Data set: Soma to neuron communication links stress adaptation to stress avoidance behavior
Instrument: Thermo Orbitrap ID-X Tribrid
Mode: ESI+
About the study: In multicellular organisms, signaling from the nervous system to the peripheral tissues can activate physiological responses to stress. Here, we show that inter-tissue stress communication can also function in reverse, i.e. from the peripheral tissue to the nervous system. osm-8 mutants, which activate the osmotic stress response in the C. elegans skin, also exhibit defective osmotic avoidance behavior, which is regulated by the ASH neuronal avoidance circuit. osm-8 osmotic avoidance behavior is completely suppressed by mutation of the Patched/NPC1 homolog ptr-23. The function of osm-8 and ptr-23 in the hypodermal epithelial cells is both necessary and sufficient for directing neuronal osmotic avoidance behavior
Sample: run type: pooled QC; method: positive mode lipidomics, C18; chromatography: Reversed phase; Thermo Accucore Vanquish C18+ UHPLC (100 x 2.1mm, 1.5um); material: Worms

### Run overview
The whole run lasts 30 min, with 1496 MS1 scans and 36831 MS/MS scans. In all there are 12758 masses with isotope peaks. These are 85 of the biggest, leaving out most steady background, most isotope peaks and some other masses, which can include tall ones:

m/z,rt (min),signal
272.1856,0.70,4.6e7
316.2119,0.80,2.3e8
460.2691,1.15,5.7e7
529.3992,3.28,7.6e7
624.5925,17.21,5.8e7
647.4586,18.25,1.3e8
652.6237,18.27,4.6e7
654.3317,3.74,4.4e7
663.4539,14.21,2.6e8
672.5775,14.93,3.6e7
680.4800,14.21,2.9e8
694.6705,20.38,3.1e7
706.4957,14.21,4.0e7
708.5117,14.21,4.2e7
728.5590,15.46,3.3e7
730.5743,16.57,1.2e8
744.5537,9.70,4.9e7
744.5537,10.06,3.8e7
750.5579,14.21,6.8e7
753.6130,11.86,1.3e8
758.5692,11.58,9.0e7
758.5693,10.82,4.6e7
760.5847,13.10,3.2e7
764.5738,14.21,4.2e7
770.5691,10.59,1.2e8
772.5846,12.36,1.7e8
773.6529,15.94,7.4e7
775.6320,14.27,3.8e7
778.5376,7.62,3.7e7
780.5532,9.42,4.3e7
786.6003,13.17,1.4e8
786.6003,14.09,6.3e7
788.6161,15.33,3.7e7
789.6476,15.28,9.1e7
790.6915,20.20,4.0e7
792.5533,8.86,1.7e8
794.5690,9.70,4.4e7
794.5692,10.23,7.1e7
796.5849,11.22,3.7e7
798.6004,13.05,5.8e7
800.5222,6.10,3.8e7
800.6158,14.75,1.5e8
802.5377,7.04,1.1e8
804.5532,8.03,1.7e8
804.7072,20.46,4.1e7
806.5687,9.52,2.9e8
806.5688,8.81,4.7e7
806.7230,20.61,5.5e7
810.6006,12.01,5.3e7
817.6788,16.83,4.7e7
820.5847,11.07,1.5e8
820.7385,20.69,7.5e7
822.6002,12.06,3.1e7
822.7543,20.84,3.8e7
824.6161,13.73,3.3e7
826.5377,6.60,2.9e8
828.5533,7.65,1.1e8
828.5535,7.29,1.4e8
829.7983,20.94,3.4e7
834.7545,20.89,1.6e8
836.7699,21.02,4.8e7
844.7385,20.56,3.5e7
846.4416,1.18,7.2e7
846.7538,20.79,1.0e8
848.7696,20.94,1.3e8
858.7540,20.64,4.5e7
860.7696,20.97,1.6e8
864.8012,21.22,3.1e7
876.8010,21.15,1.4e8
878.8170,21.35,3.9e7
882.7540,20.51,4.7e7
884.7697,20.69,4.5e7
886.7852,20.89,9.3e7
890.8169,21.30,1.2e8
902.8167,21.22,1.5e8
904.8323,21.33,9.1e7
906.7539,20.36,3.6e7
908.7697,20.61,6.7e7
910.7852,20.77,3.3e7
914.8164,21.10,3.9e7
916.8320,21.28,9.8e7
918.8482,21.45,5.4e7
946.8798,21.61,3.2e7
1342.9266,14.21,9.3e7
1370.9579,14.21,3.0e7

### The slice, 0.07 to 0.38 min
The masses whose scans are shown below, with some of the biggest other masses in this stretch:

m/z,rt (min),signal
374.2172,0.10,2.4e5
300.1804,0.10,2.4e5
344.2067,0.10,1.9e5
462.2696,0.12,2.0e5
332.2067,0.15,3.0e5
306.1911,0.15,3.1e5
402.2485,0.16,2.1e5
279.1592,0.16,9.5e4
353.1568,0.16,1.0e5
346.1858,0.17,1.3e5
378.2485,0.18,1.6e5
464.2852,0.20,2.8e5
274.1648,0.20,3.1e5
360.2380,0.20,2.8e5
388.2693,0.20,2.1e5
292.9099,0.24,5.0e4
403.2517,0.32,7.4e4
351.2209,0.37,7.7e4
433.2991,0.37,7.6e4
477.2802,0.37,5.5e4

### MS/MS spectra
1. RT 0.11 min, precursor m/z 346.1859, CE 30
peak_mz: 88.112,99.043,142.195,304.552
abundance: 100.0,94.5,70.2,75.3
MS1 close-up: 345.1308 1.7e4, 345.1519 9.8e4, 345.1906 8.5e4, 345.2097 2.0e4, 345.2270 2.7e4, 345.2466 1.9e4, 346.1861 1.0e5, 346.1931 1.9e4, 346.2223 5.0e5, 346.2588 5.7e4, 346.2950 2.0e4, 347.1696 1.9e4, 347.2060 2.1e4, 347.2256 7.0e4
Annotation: Ion formula probably C16H28NO7+. The spectrum may be mixed.
Annotated peaks:
88.112 = C5H14N+
99.043 = C5H7O2+

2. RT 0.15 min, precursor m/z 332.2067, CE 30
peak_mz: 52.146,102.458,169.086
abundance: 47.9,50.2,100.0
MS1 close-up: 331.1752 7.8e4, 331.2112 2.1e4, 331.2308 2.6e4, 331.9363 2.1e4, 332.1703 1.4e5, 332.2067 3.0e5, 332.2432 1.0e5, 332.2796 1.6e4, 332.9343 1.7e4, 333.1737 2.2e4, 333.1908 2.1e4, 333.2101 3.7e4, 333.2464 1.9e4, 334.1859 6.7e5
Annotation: Ion formula probably C16H30NO6+. A better scan would help confirm this.
Annotated peaks:
169.086 = C9H13O3+

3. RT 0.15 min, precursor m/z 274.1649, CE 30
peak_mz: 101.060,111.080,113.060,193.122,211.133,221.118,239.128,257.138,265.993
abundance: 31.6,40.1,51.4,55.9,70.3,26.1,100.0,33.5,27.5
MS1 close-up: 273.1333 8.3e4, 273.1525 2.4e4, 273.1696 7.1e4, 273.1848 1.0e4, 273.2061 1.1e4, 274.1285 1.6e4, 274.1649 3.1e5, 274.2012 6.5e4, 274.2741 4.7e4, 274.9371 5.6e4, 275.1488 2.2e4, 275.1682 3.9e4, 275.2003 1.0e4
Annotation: The ion is C13H24NO5+.
Annotated peaks:
101.060 = C5H9O2+
111.080 = C7H11O+
113.060 = C6H9O2+
193.122 = C12H17O2+
211.133 = C12H19O3+ loss of CH5NO2
239.128 = C13H19O4+ loss of H2O + NH3
257.138 = C13H21O5+ loss of NH3

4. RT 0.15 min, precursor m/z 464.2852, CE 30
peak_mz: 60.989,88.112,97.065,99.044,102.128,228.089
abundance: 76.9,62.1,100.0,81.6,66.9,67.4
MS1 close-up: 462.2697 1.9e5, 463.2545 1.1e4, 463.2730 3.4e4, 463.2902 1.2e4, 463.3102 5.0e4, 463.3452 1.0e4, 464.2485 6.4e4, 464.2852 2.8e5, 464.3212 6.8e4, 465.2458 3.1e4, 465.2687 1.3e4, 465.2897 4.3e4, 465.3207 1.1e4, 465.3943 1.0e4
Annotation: Ion formula probably C22H42NO9+. This ion alone may not settle the call.
Annotated peaks:
88.112 = C5H14N+
97.065 = C6H9O+
99.044 = C5H7O2+
102.128 = C6H16N+

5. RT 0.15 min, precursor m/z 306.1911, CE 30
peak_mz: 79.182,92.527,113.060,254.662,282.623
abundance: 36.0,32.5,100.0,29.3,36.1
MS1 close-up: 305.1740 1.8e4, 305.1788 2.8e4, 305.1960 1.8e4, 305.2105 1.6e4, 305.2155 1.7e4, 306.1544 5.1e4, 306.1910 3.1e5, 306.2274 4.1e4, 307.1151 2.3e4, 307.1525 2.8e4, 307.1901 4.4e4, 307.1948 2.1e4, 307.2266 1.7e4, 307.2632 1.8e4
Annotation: The ion is C14H28NO6+. A better scan would help confirm this. Much of the strong signal is not assigned to this ion.

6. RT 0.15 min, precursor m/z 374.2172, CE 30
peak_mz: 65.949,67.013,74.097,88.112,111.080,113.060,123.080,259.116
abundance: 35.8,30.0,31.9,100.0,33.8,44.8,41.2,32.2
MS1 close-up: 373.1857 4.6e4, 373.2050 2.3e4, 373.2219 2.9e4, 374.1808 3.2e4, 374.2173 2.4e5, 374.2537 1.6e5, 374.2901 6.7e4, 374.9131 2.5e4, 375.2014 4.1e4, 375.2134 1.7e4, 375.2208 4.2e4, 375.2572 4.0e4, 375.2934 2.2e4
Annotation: Ion formula probably C18H32NO7+. The spectrum may be mixed.
Annotated peaks:
74.097 = C4H12N+
88.112 = C5H14N+
111.080 = C7H11O+
113.060 = C6H9O2+
123.080 = C8H11O+
259.116 = C12H19O6+

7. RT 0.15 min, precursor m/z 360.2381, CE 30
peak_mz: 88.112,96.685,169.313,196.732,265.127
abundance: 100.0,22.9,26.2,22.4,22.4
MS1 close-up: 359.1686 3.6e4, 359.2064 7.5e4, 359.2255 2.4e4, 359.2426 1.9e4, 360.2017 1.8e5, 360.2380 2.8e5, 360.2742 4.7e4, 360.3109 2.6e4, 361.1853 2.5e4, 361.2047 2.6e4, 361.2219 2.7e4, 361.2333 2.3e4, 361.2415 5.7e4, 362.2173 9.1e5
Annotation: The ion is C18H34NO6+. A better scan would help confirm this. The spectrum may be mixed.
Annotated peaks:
88.112 = C5H14N+

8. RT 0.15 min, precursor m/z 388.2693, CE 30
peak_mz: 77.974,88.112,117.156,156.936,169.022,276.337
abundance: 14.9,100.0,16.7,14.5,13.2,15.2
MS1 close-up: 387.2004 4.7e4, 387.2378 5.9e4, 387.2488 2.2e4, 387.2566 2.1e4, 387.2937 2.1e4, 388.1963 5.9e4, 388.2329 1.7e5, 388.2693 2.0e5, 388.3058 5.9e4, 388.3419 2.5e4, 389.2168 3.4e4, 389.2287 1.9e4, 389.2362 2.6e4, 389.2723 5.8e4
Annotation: Ion formula probably C20H38NO6+. The spectrum may be mixed.
Structure candidates for C20H34O6 [M+NH4]+, most likely first:
TXB2, CCCCCC(O)C=CC1OC(O)CC(O)C1CC=CCCCC(=O)O, p=13%
none of these, p=87%
Annotated peaks:
88.112 = C5H14N+

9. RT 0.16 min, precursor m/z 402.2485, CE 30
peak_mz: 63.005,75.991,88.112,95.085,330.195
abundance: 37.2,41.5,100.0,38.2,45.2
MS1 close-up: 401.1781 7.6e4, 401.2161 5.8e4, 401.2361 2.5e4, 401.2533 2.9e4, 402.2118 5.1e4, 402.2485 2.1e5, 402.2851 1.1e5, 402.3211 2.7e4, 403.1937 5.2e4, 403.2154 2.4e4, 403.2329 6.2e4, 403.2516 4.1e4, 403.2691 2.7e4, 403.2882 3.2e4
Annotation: Ion formula probably C20H36NO7+. This ion alone may not settle the call.
Annotated peaks:
88.112 = C5H14N+
95.085 = C7H11+

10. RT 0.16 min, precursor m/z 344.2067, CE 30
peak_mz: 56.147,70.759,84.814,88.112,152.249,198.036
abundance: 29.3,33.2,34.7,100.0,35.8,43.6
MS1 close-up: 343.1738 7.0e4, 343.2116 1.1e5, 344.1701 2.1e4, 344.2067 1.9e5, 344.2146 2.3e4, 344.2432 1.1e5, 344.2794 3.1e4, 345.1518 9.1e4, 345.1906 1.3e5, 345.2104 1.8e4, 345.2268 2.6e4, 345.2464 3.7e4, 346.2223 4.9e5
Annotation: Ion formula probably C17H30NO6+. A better scan would help confirm this. Much of the strong signal is not assigned to this ion. The spectrum may be mixed.

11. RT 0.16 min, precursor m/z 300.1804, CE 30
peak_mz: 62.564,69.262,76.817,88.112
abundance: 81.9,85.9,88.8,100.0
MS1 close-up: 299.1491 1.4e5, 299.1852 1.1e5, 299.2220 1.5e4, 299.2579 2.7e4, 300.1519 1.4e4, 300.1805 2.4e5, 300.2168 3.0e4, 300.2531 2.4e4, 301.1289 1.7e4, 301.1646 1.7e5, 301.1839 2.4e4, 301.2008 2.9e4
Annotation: Ion formula probably C15H26NO5+. A better scan would help confirm this. Much of the strong signal is not assigned to this ion.

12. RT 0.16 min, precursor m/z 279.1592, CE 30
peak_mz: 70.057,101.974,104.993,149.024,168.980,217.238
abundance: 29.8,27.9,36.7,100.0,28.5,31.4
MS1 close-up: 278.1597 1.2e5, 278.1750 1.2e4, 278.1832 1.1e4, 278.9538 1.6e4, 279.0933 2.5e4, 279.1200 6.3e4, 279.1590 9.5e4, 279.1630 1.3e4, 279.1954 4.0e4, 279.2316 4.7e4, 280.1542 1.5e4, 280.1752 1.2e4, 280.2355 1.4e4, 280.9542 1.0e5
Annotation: Ion formula probably C16H23O4+. The spectrum may be mixed.

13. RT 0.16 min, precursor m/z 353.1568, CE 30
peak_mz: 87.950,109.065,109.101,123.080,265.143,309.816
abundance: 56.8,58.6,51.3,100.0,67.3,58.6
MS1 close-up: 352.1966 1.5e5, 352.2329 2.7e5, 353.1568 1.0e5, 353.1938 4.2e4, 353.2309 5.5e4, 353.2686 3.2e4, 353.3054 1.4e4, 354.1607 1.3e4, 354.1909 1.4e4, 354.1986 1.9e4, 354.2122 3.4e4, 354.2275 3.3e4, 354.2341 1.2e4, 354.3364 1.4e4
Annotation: Ion formula probably C16H26NaO7+. This ion alone may not settle the call. The spectrum may be mixed.
Annotated peaks:
109.065 = C7H9O+
109.101 = C8H13+
123.080 = C8H11O+
265.143 = C15H21O4+

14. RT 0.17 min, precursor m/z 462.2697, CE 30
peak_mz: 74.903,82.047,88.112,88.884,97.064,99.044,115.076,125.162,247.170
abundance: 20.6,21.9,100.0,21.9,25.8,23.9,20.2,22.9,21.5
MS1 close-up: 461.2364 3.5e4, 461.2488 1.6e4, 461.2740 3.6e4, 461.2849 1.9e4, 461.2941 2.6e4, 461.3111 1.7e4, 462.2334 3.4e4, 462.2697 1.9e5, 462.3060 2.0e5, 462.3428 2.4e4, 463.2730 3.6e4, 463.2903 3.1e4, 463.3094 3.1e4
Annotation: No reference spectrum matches. Candidate ion formulas, none certain: C22H40NO9+ 0.66. Assuming C22H40NO9+: assigned product ions: 247.170 C16H23O2+, 115.076 C6H11O2+, 99.044 C5H7O2+, 97.064 C6H9O+. The spectrum may be mixed.

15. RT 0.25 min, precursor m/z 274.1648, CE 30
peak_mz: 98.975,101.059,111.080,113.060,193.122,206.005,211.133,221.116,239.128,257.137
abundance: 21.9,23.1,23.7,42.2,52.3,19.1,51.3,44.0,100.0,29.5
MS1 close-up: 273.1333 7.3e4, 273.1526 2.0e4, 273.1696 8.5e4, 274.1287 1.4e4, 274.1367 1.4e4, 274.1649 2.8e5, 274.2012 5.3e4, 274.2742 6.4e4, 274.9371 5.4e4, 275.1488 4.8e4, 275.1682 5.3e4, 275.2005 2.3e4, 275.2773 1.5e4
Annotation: Ion C13H24NO5+, likely [M+NH4]+ of C13H20O5; structure open.
Structure candidates for C13H20O5 [M+NH4]+, most likely first:
CC1CC(C)(C2OC(=O)C(C)C(O)C2C)OC1=O, p=19%
CC(=O)C1(C)CC2(O)CC(C)(C(C)=O)OC2(C)O1, p=8%
none of these, p=73%
Annotated peaks:
101.059 = C5H9O2+
111.080 = C7H11O+
113.060 = C6H9O2+
193.122 = C12H17O2+
211.133 = C12H19O3+ loss of CH5NO2
221.116 = C13H17O3+ loss of 2 H2O + NH3
239.128 = C13H19O4+ loss of H2O + NH3

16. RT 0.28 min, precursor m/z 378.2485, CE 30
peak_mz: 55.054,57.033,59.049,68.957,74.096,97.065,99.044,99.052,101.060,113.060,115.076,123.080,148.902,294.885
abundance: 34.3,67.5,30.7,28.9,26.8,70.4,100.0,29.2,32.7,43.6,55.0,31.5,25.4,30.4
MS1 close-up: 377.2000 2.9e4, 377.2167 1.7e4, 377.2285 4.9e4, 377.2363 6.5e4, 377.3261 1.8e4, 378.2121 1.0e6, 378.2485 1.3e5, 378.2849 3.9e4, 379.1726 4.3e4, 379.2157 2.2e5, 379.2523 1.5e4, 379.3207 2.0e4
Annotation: The ion is C18H36NO7+.
Annotated peaks:
55.054 = C4H7+
57.033 = C3H5O+
59.049 = C3H7O+
97.065 = C6H9O+
99.044 = C5H7O2+
101.060 = C5H9O2+
113.060 = C6H9O2+
115.076 = C6H11O2+
123.080 = C8H11O+

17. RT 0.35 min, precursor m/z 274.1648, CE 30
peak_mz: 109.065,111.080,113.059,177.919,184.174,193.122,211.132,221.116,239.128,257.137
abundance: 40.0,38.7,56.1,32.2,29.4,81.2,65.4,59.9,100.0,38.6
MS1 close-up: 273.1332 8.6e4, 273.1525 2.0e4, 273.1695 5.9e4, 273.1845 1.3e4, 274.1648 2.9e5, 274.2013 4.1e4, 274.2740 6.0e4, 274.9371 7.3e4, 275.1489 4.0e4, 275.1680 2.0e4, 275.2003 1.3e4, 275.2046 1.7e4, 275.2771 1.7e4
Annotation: Ion C13H24NO5+, likely [M+NH4]+ of C13H20O5; structure open.
Structure candidates for C13H20O5 [M+NH4]+, most likely first:
CC1CC(C)(C2OC(=O)C(C)C(O)C2C)OC1=O, p=19%
CC(=O)C1(C)CC2(O)CC(C)(C(C)=O)OC2(C)O1, p=8%
none of these, p=73%
Annotated peaks:
109.065 = C7H9O+
111.080 = C7H11O+
113.059 = C6H9O2+
193.122 = C12H17O2+
211.132 = C12H19O3+ loss of CH5NO2
221.116 = C13H17O3+ loss of 2 H2O + NH3
239.128 = C13H19O4+ loss of H2O + NH3

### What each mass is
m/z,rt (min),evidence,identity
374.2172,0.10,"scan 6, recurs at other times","tentatively C18H32NO7+ (the spectrum may be mixed) (perhaps background, or a peak's tail)"
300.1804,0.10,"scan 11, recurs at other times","tentatively C15H26NO5+ (the spectrum may be mixed) (perhaps background, or a peak's tail)"
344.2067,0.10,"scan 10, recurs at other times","tentatively C17H30NO6+ (the spectrum may be mixed) (perhaps background, or a peak's tail)"
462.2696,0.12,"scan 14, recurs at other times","unknown (perhaps background, or a peak's tail)"
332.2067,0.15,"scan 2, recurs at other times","tentatively C16H30NO6+ (perhaps background, or a peak's tail)"
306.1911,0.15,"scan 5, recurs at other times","probably C14H28NO6+ (the spectrum may be mixed) (perhaps background, or a peak's tail)"
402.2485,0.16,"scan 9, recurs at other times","tentatively C20H36NO7+ (perhaps background, or a peak's tail)"
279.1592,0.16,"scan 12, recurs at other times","tentatively C16H23O4+ (the spectrum may be mixed) (perhaps background, or a peak's tail)"
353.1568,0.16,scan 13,tentatively C16H26NaO7+ (the spectrum may be mixed)
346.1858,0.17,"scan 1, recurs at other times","tentatively C16H28NO7+ (the spectrum may be mixed) (perhaps background, or a peak's tail)"
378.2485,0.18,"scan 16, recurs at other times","C18H36NO7+ (perhaps background, or a peak's tail)"
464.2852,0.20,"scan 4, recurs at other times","tentatively C22H42NO9+ (perhaps background, or a peak's tail)"
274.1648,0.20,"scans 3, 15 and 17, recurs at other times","probably C13H20O5 [M+NH4]+ (perhaps background, or a peak's tail)"
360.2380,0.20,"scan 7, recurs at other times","probably C18H34NO6+ (the spectrum may be mixed) (perhaps background, or a peak's tail)"
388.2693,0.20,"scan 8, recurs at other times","tentatively C20H38NO6+ (the spectrum may be mixed) (perhaps background, or a peak's tail)"
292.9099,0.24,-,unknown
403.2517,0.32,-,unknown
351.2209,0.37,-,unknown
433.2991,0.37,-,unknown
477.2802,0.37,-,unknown